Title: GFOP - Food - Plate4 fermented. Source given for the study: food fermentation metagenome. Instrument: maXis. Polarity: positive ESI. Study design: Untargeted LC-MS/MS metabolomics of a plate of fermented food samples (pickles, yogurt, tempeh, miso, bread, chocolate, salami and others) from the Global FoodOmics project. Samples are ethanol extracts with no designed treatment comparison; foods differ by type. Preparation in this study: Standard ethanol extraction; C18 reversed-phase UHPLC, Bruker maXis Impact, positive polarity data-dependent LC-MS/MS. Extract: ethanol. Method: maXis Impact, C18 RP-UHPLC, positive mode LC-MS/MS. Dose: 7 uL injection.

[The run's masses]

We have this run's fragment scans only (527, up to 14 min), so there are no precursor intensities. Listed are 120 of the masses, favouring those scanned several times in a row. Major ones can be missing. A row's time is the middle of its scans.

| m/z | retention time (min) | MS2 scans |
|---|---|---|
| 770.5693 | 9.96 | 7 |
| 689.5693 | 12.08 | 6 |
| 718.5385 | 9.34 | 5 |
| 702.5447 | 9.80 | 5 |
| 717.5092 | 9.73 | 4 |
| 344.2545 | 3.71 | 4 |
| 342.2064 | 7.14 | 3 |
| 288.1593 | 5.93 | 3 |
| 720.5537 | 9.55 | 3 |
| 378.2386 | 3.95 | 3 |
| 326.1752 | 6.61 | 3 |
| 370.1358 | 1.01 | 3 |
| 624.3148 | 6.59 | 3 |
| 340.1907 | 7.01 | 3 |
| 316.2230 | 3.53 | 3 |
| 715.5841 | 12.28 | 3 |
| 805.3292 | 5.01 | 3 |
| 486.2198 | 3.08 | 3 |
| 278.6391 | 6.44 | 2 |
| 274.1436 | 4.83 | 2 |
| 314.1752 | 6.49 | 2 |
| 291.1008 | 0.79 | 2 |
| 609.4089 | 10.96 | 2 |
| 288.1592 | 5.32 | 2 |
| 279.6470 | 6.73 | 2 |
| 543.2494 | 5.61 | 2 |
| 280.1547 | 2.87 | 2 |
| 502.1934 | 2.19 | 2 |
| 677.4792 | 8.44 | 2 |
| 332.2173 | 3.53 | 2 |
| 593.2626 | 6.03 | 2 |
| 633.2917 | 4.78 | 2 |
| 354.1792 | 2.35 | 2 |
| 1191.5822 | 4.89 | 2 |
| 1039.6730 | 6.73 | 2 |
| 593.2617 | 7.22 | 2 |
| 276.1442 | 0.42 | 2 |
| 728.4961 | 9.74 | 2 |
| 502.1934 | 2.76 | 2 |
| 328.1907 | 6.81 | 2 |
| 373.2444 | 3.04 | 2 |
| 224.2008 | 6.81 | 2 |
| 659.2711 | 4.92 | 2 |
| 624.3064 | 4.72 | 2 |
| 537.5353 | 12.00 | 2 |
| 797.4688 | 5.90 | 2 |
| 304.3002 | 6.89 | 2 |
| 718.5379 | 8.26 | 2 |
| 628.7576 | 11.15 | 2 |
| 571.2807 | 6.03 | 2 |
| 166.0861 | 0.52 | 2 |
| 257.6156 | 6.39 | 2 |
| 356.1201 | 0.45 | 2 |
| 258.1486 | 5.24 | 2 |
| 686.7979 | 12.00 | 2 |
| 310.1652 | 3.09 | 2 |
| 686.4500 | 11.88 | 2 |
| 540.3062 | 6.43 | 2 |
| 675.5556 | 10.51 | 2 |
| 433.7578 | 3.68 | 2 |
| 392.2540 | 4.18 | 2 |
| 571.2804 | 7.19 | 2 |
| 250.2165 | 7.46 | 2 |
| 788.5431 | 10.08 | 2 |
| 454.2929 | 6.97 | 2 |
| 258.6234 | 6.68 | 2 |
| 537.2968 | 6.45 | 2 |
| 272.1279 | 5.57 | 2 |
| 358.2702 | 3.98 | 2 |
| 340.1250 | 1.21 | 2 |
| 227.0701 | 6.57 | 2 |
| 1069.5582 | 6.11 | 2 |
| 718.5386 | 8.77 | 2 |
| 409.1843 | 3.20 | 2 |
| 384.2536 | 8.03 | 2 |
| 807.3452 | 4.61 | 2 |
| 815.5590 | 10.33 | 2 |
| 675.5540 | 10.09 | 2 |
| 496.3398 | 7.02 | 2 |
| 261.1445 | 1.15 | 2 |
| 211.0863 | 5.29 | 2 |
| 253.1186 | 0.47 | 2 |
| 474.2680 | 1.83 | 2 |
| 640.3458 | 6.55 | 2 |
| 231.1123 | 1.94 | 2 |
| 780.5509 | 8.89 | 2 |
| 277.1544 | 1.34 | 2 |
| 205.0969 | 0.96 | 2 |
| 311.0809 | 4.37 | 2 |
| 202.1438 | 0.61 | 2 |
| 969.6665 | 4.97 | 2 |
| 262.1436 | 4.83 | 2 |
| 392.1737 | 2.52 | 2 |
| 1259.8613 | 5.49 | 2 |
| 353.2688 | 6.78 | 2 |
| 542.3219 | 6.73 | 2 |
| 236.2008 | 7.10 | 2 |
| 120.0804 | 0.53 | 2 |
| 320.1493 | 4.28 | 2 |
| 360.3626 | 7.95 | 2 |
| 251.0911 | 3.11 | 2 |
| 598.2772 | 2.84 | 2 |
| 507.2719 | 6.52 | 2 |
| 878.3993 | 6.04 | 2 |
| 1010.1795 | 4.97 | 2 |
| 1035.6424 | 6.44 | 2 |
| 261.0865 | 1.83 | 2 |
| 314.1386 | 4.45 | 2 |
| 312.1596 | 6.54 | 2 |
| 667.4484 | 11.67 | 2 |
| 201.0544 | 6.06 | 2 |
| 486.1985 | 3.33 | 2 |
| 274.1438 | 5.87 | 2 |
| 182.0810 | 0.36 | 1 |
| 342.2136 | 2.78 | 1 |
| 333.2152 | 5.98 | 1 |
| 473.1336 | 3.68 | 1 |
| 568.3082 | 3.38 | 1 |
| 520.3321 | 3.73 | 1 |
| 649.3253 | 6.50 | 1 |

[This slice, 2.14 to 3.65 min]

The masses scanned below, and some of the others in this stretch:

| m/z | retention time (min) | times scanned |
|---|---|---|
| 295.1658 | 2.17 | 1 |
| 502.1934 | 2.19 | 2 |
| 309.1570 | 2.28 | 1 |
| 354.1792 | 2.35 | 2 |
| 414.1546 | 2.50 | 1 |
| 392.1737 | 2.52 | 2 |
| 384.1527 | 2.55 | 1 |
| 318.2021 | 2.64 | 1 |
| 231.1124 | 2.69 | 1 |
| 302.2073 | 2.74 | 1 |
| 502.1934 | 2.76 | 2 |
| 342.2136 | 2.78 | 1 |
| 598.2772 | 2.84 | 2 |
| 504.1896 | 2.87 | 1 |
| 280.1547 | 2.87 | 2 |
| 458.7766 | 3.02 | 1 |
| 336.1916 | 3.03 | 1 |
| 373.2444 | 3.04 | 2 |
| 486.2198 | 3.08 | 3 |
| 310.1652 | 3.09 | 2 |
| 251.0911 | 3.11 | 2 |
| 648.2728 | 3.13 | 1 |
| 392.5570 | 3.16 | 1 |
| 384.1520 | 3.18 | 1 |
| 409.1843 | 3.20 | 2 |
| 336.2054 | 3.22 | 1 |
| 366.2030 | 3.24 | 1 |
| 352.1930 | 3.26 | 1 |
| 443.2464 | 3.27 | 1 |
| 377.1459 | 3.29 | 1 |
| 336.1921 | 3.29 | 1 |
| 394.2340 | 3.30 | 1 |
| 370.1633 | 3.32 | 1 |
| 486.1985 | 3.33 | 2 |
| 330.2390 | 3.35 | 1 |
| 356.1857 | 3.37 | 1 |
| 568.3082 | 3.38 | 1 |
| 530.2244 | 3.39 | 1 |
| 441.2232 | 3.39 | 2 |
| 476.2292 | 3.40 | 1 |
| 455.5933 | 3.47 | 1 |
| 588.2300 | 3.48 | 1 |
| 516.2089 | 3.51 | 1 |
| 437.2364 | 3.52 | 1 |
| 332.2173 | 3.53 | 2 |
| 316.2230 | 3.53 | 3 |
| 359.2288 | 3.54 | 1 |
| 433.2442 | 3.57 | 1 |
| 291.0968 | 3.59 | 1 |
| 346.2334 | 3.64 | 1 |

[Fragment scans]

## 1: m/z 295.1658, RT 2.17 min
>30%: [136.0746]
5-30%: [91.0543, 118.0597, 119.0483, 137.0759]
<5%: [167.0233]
[M+H]+ of C15H22N2O4: H-Tyr-Leu-OH, CC(C)CC(NC(=O)C(N)Cc1ccc(O)cc1)C(=O)O, or an isomer much like it. Likely class: Carboxylic acids and derivatives.
Peak assignments:
  91.0543 C7H7+
  119.0483 C8H7O+ (loss of C7H16N2O3)
  136.0746 C8H10NO+ (loss of C7H13NO3)
Ranked candidates for C15H22N2O4 [M+H]+:
  41% H-Tyr-Leu-OH, CC(C)CC(NC(=O)C(N)Cc1ccc(O)cc1)C(=O)O
  9% H-Tyr-Ile-OH, CCC(C)C(NC(=O)C(N)Cc1ccc(O)cc1)C(=O)O
  50% something else

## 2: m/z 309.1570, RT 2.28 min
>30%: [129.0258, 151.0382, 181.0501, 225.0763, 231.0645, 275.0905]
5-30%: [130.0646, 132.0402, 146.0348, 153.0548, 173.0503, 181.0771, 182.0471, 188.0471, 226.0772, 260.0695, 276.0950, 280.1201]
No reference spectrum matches. Formula: undetermined. By mass alone: 130.0646 C9H8N+.

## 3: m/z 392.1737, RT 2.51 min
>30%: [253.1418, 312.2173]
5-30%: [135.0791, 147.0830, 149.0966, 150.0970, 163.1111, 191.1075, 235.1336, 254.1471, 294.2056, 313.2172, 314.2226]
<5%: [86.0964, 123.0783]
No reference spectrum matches. Candidate ion formulas, none certain: C17H30NO7S+ 0.14. By mass alone: 163.1111 C11H15O+.

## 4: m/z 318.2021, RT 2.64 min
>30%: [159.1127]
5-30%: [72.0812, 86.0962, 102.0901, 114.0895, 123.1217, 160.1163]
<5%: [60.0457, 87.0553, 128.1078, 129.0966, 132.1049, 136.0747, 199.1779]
Likely formula C14H27N3O5 ([M+H]+, ion C14H28N3O5+). Likely class: Carboxylic acids and derivatives.
Peak assignments:
  72.0812 C4H10N+
  86.0962 C5H12N+
  87.0553 C3H7N2O+
  102.0901 C5H12NO+
  136.0747 C8H10NO+
  159.1127 C7H15N2O2+ (loss of C7H13NO3)
Ranked candidates for C14H27N3O5 [M+H]+:
  14% Ser-Val-Leu, CC(C)CC(NC(=O)C(NC(=O)C(N)CO)C(C)C)C(=O)O
  7% Ser-Val-Ile, CCC(C)C(NC(=O)C(NC(=O)C(N)CO)C(C)C)C(=O)O
  79% something else

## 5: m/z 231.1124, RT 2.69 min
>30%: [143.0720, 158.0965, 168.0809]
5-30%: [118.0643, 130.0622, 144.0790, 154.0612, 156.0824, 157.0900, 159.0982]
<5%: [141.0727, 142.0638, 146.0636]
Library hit: Tetrahydroharman-3-carboxylic acid; C13H14N2O2; [M+H]+; CC1NC(C(=O)O)Cc2c1[nH]c1ccccc21. Class: Alkaloids and derivatives > Harmala alkaloids.
Peak assignments:
  118.0643 C8H8N+ (loss of C5H7NO2)
  142.0638 C10H8N+ (loss of C3H7NO2)
  143.0720 C10H9N+•
  158.0965 C11H12N+ (loss of C2H3NO2)
  168.0809 C12H10N+ (loss of CH5NO2)

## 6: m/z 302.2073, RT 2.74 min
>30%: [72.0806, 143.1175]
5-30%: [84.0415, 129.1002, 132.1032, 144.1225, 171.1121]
Likely formula C14H27N3O4 ([M+H]+, ion C14H28N3O4+).
Peak assignments:
  72.0806 C4H10N+
  143.1175 C7H15N2O+ (loss of C7H13NO3)
  171.1121 C8H15N2O2+ (loss of C6H13NO2)
Ranked candidates for C14H27N3O4 [M+H]+:
  17% Ala-Val-Ile, CCC(C)C(NC(=O)C(NC(=O)C(C)N)C(C)C)C(=O)O
  12% Ala-Val-Leu, CC(C)CC(NC(=O)C(NC(=O)C(C)N)C(C)C)C(=O)O
  71% something else

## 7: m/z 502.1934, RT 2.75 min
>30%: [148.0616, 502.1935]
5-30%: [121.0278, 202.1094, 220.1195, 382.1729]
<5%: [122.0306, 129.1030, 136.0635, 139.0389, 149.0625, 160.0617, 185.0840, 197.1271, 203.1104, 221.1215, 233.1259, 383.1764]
Best ion formula, uncertain: C23H28N5O8+.
Peak assignments:
  121.0278 C7H5O2+
  148.0616 C6H6N5+
  160.0617 C7H6N5+
  202.1094 C12H14N2O+•
  502.1935 C23H28N5O8+ (precursor)

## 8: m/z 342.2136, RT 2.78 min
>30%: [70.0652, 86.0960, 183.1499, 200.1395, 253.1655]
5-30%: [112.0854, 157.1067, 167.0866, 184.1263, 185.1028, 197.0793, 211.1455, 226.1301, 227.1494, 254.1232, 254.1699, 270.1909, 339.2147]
Best ion formula, uncertain: C15H28N5O4+.
Peak assignments:
  70.0652 C4H8N+
  86.0960 C5H12N+
  185.1028 C7H13N4O2+ (loss of C8H15NO2)
  197.0793 C10H13O4+ (loss of C5H15N5)
  200.1395 C9H18N3O2+ (loss of C6H10N2O2)
  227.1494 C10H19N4O2+ (loss of C5H9NO2)
  253.1655 C12H21N4O2+ (loss of C3H7NO2)
  254.1232 C10H16N5O3+ (loss of C5H12O)
  270.1909 C12H24N5O2+ (loss of C3H4O2)

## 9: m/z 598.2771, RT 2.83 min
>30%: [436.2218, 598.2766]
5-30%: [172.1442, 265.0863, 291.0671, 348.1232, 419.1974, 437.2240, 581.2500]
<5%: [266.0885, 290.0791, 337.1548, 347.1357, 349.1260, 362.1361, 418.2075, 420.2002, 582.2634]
Likely formula C31H39N3O9 ([M+H]+, ion C31H40N3O9+). Likely class: Organooxygen compounds.
Peak assignments:
  172.1442 C8H18N3O+
  290.0791 C18H12NO3+
  337.1548 C20H21N2O3+
  348.1232 C21H18NO4+
  362.1361 C22H20NO4+
  418.2075 C19H32NO9+ (loss of C12H8N2)
  436.2218 C25H30N3O4+ (loss of C6H10O5)
  581.2500 C31H37N2O9+ (loss of NH3)
  598.2766 C31H40N3O9+ (precursor)
Ranked candidates for C31H39N3O9 [M+H]+:
  46% O=C1C=Cc2ccc(OC3OC(CO)C(O)C(O)C3O)c(c2)Oc2ccc(cc2)C=CC(=O)NCCCNCCCCN1
  6% O=C1C=Cc2ccc(cc2)Oc2cc(ccc2OC2OC(CO)C(O)C(O)C2O)C=CC(=O)NCCCNCCCCN1 (in silico)
  48% something else

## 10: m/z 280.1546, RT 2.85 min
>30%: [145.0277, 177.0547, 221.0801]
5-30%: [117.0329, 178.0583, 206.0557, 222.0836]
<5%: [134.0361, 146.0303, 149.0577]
[M]+ of C15H22NO4, probably Feruloylcholine, COc1cc(C=CC(=O)OCC[N+](C)(C)C)ccc1O. Likely class: Cinnamic acids and derivatives.
Peak assignments:
  117.0329 C8H5O+ (loss of C7H17NO3)
  145.0277 C9H5O2+
  177.0547 C10H9O3+ feruloyl acylium
  206.0557 C11H10O4+•
  221.0801 C12H13O4+ (loss of C3H9N)
Ranked candidates for C15H22NO4 [M]+:
  77% Feruloylcholine, COc1cc(C=CC(=O)OCC[N+](C)(C)C)ccc1O
  5% COc1ccc(C=CC(=O)OCC[N+](C)(C)C)cc1O
  18% something else

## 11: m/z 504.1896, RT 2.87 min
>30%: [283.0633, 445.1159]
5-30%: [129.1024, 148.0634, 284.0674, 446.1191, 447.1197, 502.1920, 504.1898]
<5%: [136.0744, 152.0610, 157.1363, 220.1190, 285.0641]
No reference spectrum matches. Formula: undetermined. Precursor loses C3H9N to 445.1159. By mass alone: 129.1024 C6H13N2O+.

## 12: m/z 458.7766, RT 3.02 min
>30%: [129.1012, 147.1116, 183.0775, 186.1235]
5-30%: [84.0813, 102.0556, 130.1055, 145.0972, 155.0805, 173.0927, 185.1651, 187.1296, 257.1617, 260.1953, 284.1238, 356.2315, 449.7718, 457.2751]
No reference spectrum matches. Formula: undetermined.

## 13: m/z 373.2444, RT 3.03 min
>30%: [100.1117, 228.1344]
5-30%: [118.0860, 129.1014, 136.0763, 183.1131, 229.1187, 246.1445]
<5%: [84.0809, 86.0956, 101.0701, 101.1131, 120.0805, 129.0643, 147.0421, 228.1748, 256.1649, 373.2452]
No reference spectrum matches. Formula: undetermined. By mass alone: 118.0860 C5H12NO2+, 100.1117 C6H14N+.

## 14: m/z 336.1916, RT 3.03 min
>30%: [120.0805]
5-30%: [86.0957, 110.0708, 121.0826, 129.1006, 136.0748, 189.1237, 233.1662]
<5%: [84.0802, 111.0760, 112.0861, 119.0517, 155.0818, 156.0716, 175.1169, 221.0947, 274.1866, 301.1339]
Likely formula C17H25N3O4 ([M+H]+, ion C17H26N3O4+).
Peak assignments:
  84.0802 C5H10N+
  86.0957 C5H12N+
  110.0708 C5H8N3+
  120.0805 C8H10N+
  136.0748 C8H10NO+
  189.1237 C8H17N2O3+ (loss of C9H9NO)
Ranked candidates for C17H25N3O4 [M+H]+:
  11% Phe-Leu-Gly, CC(C)CC(NC(=O)C(N)Cc1ccccc1)C(=O)NCC(=O)O
  10% Phe-Ile-Gly, CCC(C)C(NC(=O)C(N)Cc1ccccc1)C(=O)NCC(=O)O
  79% something else

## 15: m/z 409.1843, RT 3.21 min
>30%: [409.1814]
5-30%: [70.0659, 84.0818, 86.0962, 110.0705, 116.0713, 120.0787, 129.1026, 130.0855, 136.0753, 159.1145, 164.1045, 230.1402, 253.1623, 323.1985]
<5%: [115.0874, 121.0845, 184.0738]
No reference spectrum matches. Formula: undetermined. By mass alone: 136.0753 C8H10NO+, 110.0705 C5H8N3+, 86.0962 C5H12N+.

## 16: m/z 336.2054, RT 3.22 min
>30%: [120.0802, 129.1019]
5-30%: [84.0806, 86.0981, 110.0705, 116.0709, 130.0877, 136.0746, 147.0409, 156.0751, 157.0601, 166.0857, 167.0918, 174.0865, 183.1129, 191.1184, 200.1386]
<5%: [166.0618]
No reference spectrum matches. Formula: undetermined. By mass alone: 174.0865 C6H12N3O3+, 129.1019 C6H13N2O+, 120.0802 C8H10N+, 116.0709 C5H10NO2+, 110.0705 C5H8N3+, 84.0806 C5H10N+.

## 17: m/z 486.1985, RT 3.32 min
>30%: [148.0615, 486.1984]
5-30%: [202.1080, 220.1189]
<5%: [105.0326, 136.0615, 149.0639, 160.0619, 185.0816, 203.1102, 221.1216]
Best ion formula, uncertain: C23H28N5O7+.
Peak assignments:
  105.0326 C7H5O+
  136.0615 C5H6N5+
  148.0615 C6H6N5+
  202.1080 C10H12N5+
  220.1189 C10H14N5O+
  486.1984 C23H28N5O7+ (precursor)

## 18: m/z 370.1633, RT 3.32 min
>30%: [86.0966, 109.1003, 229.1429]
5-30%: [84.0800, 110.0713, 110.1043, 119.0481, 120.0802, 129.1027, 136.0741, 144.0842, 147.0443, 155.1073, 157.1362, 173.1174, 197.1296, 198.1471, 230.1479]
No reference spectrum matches. Formula: undetermined. Precursor loses C2H8NO4P to 229.1429. By mass alone: 173.1174 C9H17O3+, 120.0802 C8H10N+, 109.1003 C8H13+, 86.0966 C5H12N+, 84.0800 C5H10N+.

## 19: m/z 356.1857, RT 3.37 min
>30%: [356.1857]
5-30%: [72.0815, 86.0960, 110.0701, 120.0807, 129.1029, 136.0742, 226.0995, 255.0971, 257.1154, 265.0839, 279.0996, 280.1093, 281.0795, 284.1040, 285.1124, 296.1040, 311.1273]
Composition C21H26NO4+; not identified further.
Peak assignments:
  72.0815 C4H10N+
  86.0960 C5H12N+
  120.0807 C8H10N+
  136.0742 C8H10NO+
  257.1154 C16H17O3+ (loss of C5H9NO)
  279.0996 C18H15O3+
  280.1093 C18H16O3+•
  284.1040 C17H16O4+•
  285.1124 C17H17O4+ (loss of C4H9N)
  296.1040 C18H16O4+•
  311.1273 C19H19O4+ (loss of C2H7N)
  356.1857 C21H26NO4+ (precursor)

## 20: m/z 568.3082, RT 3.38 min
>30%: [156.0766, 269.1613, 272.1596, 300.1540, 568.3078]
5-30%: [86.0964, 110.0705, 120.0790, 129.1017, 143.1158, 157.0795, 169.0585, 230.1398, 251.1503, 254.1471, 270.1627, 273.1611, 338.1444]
Likely formula C25H41N7O8 ([M+H]+, ion C25H42N7O8+). Likely class: Polypeptides.
Peak assignments:
  86.0964 C5H12N+
  110.0705 C5H8N3+
  129.1017 C6H13N2O+
  156.0766 C6H10N3O2+
  230.1398 C12H16N5+
  251.1503 C12H19N4O2+
  269.1613 C14H23NO4+•
  272.1596 C12H22N3O4+
  300.1540 C13H22N3O5+
  338.1444 C14H20N5O5+
  568.3078 C25H42N7O8+ (precursor)

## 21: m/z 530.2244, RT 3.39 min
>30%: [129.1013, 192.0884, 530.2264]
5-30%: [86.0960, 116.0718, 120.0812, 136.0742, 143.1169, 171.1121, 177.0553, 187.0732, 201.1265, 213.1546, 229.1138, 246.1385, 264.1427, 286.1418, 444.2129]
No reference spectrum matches. Formula: undetermined. By mass alone: 171.1121 C8H15N2O2+, 86.0960 C5H12N+.

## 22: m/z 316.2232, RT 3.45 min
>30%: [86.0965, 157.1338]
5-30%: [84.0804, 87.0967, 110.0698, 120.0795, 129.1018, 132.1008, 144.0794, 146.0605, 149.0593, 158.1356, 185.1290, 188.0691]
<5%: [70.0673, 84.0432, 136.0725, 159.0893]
Likely formula C15H29N3O4 ([M+H]+, ion C15H30N3O4+). A better scan would help confirm this.
Peak assignments:
  84.0432 C4H6NO+
  84.0804 C5H10N+
  86.0965 C5H12N+
  120.0795 C8H10N+
  129.1018 C6H13N2O+ (loss of C9H17NO3)
  132.1008 C6H14NO2+ (loss of C9H16N2O2)
  144.0794 C10H10N+
  146.0605 C9H8NO+
  149.0593 C9H9O2+
  157.1338 C8H17N2O+ (loss of C7H13NO3)
Ranked candidates for C15H29N3O4 [M+H]+:
  12% Leu-Ala-Leu, CC(C)CC(N)C(=O)NC(C)C(=O)NC(CC(C)C)C(=O)O
  88% something else

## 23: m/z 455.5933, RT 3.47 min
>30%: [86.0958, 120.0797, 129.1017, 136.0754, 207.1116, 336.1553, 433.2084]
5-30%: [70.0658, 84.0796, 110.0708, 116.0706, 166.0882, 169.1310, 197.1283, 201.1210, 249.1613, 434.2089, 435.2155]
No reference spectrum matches. Formula: undetermined. By mass alone: 136.0754 C8H10NO+, 129.1017 C6H13N2O+, 120.0797 C8H10N+, 116.0706 C5H10NO2+, 110.0708 C5H8N3+, 86.0958 C5H12N+.

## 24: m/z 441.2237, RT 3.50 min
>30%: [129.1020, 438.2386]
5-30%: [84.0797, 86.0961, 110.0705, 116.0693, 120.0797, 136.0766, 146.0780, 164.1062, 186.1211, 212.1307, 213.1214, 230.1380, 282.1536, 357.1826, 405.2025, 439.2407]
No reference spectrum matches. Formula: undetermined. Precursor loses 2 H2O to 405.2025. By mass alone: 129.1020 C6H13N2O+, 120.0797 C8H10N+, 110.0705 C5H8N3+, 86.0961 C5H12N+.

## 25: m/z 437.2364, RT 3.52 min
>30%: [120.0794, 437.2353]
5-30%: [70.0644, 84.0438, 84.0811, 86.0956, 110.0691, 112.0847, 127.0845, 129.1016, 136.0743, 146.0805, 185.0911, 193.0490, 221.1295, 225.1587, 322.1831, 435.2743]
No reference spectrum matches. Formula: undetermined. By mass alone: 146.0805 C6H12NO3+, 129.1016 C6H13N2O+, 86.0956 C5H12N+, 84.0811 C5H10N+, 84.0438 C4H6NO+, 70.0644 C4H8N+.

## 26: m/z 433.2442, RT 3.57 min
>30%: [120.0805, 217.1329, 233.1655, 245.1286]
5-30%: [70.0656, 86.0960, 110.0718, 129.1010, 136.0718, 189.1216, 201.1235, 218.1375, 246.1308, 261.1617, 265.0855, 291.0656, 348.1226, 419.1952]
Likely formula C22H32N4O5 ([M+H]+, ion C22H33N4O5+). Likely class: Polypeptides.
Peak assignments:
  70.0656 C4H8N+
  86.0960 C5H12N+
  110.0718 C5H8N3+
  120.0805 C8H10N+
  129.1010 C6H13N2O+
  136.0718 C3H10N3O3+
  201.1235 C9H17N2O3+
  217.1329 C13H17N2O+
  245.1286 C14H17N2O2+ (loss of C8H16N2O3)
Ranked candidates for C22H32N4O5 [M+H]+:
  10% CC(C)CC(NC(=O)C(Cc1ccccc1)NC(=O)C1CCCN1)C(=O)NCC(=O)O (in silico)
  6% CCC(C)C(NC(=O)C(Cc1ccccc1)NC(=O)C1CCCN1)C(=O)NCC(=O)O (in silico)
  84% something else

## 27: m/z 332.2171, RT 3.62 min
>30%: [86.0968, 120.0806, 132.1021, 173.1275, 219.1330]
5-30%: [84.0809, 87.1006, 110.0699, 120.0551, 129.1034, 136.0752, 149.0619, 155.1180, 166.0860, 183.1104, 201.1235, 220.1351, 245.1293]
Likely formula C15H29N3O5 ([M+H]+, ion C15H30N3O5+).
Peak assignments:
  84.0809 C5H10N+
  86.0968 C5H12N+
  120.0551 C6H6N3+
  120.0806 C8H10N+
  132.1021 C6H14NO2+
  136.0752 C8H10NO+
  155.1180 C8H15N2O+ (loss of C7H15NO4)
  166.0860 C9H12NO2+
  173.1275 C8H17N2O2+ (loss of C7H13NO3)
  201.1235 C9H17N2O3+ (loss of C6H13NO2)
  219.1330 C9H19N2O4+ (loss of C6H11NO)
Ranked candidates for C15H29N3O5 [M+H]+:
  11% Ile-Ser-Ile, CCC(C)C(N)C(=O)NC(CO)C(=O)NC(C(=O)O)C(C)CC
  6% Leu-Ser-Leu, CC(C)CC(N)C(=O)NC(CO)C(=O)NC(CC(C)C)C(=O)O
  4% Ile-Ser-Leu, CCC(C)C(N)C(=O)NC(CO)C(=O)NC(CC(C)C)C(=O)O
  4% Leu-Ser-Ile, CCC(C)C(NC(=O)C(CO)NC(=O)C(N)CC(C)C)C(=O)O
  75% something else

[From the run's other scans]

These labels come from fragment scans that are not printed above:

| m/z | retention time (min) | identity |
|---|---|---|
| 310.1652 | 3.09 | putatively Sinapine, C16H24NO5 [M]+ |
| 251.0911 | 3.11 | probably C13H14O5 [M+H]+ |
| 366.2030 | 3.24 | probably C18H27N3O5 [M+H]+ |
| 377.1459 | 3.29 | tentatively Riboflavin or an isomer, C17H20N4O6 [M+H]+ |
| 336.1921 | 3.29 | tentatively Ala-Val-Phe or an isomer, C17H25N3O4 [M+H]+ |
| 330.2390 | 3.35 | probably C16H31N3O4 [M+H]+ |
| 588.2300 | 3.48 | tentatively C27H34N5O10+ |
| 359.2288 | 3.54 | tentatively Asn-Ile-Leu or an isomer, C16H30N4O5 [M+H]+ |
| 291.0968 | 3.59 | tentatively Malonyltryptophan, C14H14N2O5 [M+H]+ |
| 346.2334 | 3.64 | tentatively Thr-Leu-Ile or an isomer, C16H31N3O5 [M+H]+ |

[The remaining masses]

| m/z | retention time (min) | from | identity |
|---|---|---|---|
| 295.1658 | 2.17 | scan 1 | H-Tyr-Leu-OH or an isomer, C15H22N2O4 [M+H]+ |
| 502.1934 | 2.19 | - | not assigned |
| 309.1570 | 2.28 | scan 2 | not assigned |
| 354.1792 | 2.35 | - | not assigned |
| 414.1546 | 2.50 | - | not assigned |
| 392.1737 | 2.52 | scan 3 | not assigned |
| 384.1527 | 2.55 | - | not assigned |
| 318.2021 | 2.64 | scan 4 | probably C14H27N3O5 [M+H]+ |
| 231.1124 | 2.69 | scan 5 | putatively Tetrahydroharman-3-carboxylic acid, C13H14N2O2 [M+H]+ |
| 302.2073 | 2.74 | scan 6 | probably C14H27N3O4 [M+H]+ |
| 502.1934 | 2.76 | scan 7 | tentatively C23H28N5O8+ |
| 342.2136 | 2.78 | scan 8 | tentatively C15H28N5O4+ |
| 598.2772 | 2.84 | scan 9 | probably C31H39N3O9 [M+H]+ |
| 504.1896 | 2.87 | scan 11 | not assigned |
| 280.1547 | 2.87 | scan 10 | likely Feruloylcholine, C15H22NO4 [M]+ |
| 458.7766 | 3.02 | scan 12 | not assigned |
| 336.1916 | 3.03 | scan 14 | probably C17H25N3O4 [M+H]+ |
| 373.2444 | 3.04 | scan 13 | not assigned |
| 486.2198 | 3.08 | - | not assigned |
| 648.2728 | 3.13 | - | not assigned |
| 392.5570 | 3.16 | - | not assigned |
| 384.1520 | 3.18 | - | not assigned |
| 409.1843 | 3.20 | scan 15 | not assigned |
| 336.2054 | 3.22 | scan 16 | not assigned |
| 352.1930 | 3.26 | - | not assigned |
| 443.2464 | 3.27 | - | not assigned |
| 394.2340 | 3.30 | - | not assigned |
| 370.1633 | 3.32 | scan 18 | not assigned |
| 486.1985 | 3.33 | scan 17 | tentatively C23H28N5O7+ |
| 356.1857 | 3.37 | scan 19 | C21H26NO4+ |
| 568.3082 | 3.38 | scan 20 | probably C25H41N7O8 [M+H]+ |
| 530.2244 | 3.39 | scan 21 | not assigned |
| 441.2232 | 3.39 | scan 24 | not assigned |
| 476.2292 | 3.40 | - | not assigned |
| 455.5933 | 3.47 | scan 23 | not assigned |
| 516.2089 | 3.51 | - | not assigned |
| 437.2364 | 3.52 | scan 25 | not assigned |
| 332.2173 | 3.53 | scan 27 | probably C15H29N3O5 [M+H]+ |
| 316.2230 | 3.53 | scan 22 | probably C15H29N3O4 [M+H]+ |
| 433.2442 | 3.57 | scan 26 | probably C22H32N4O5 [M+H]+ |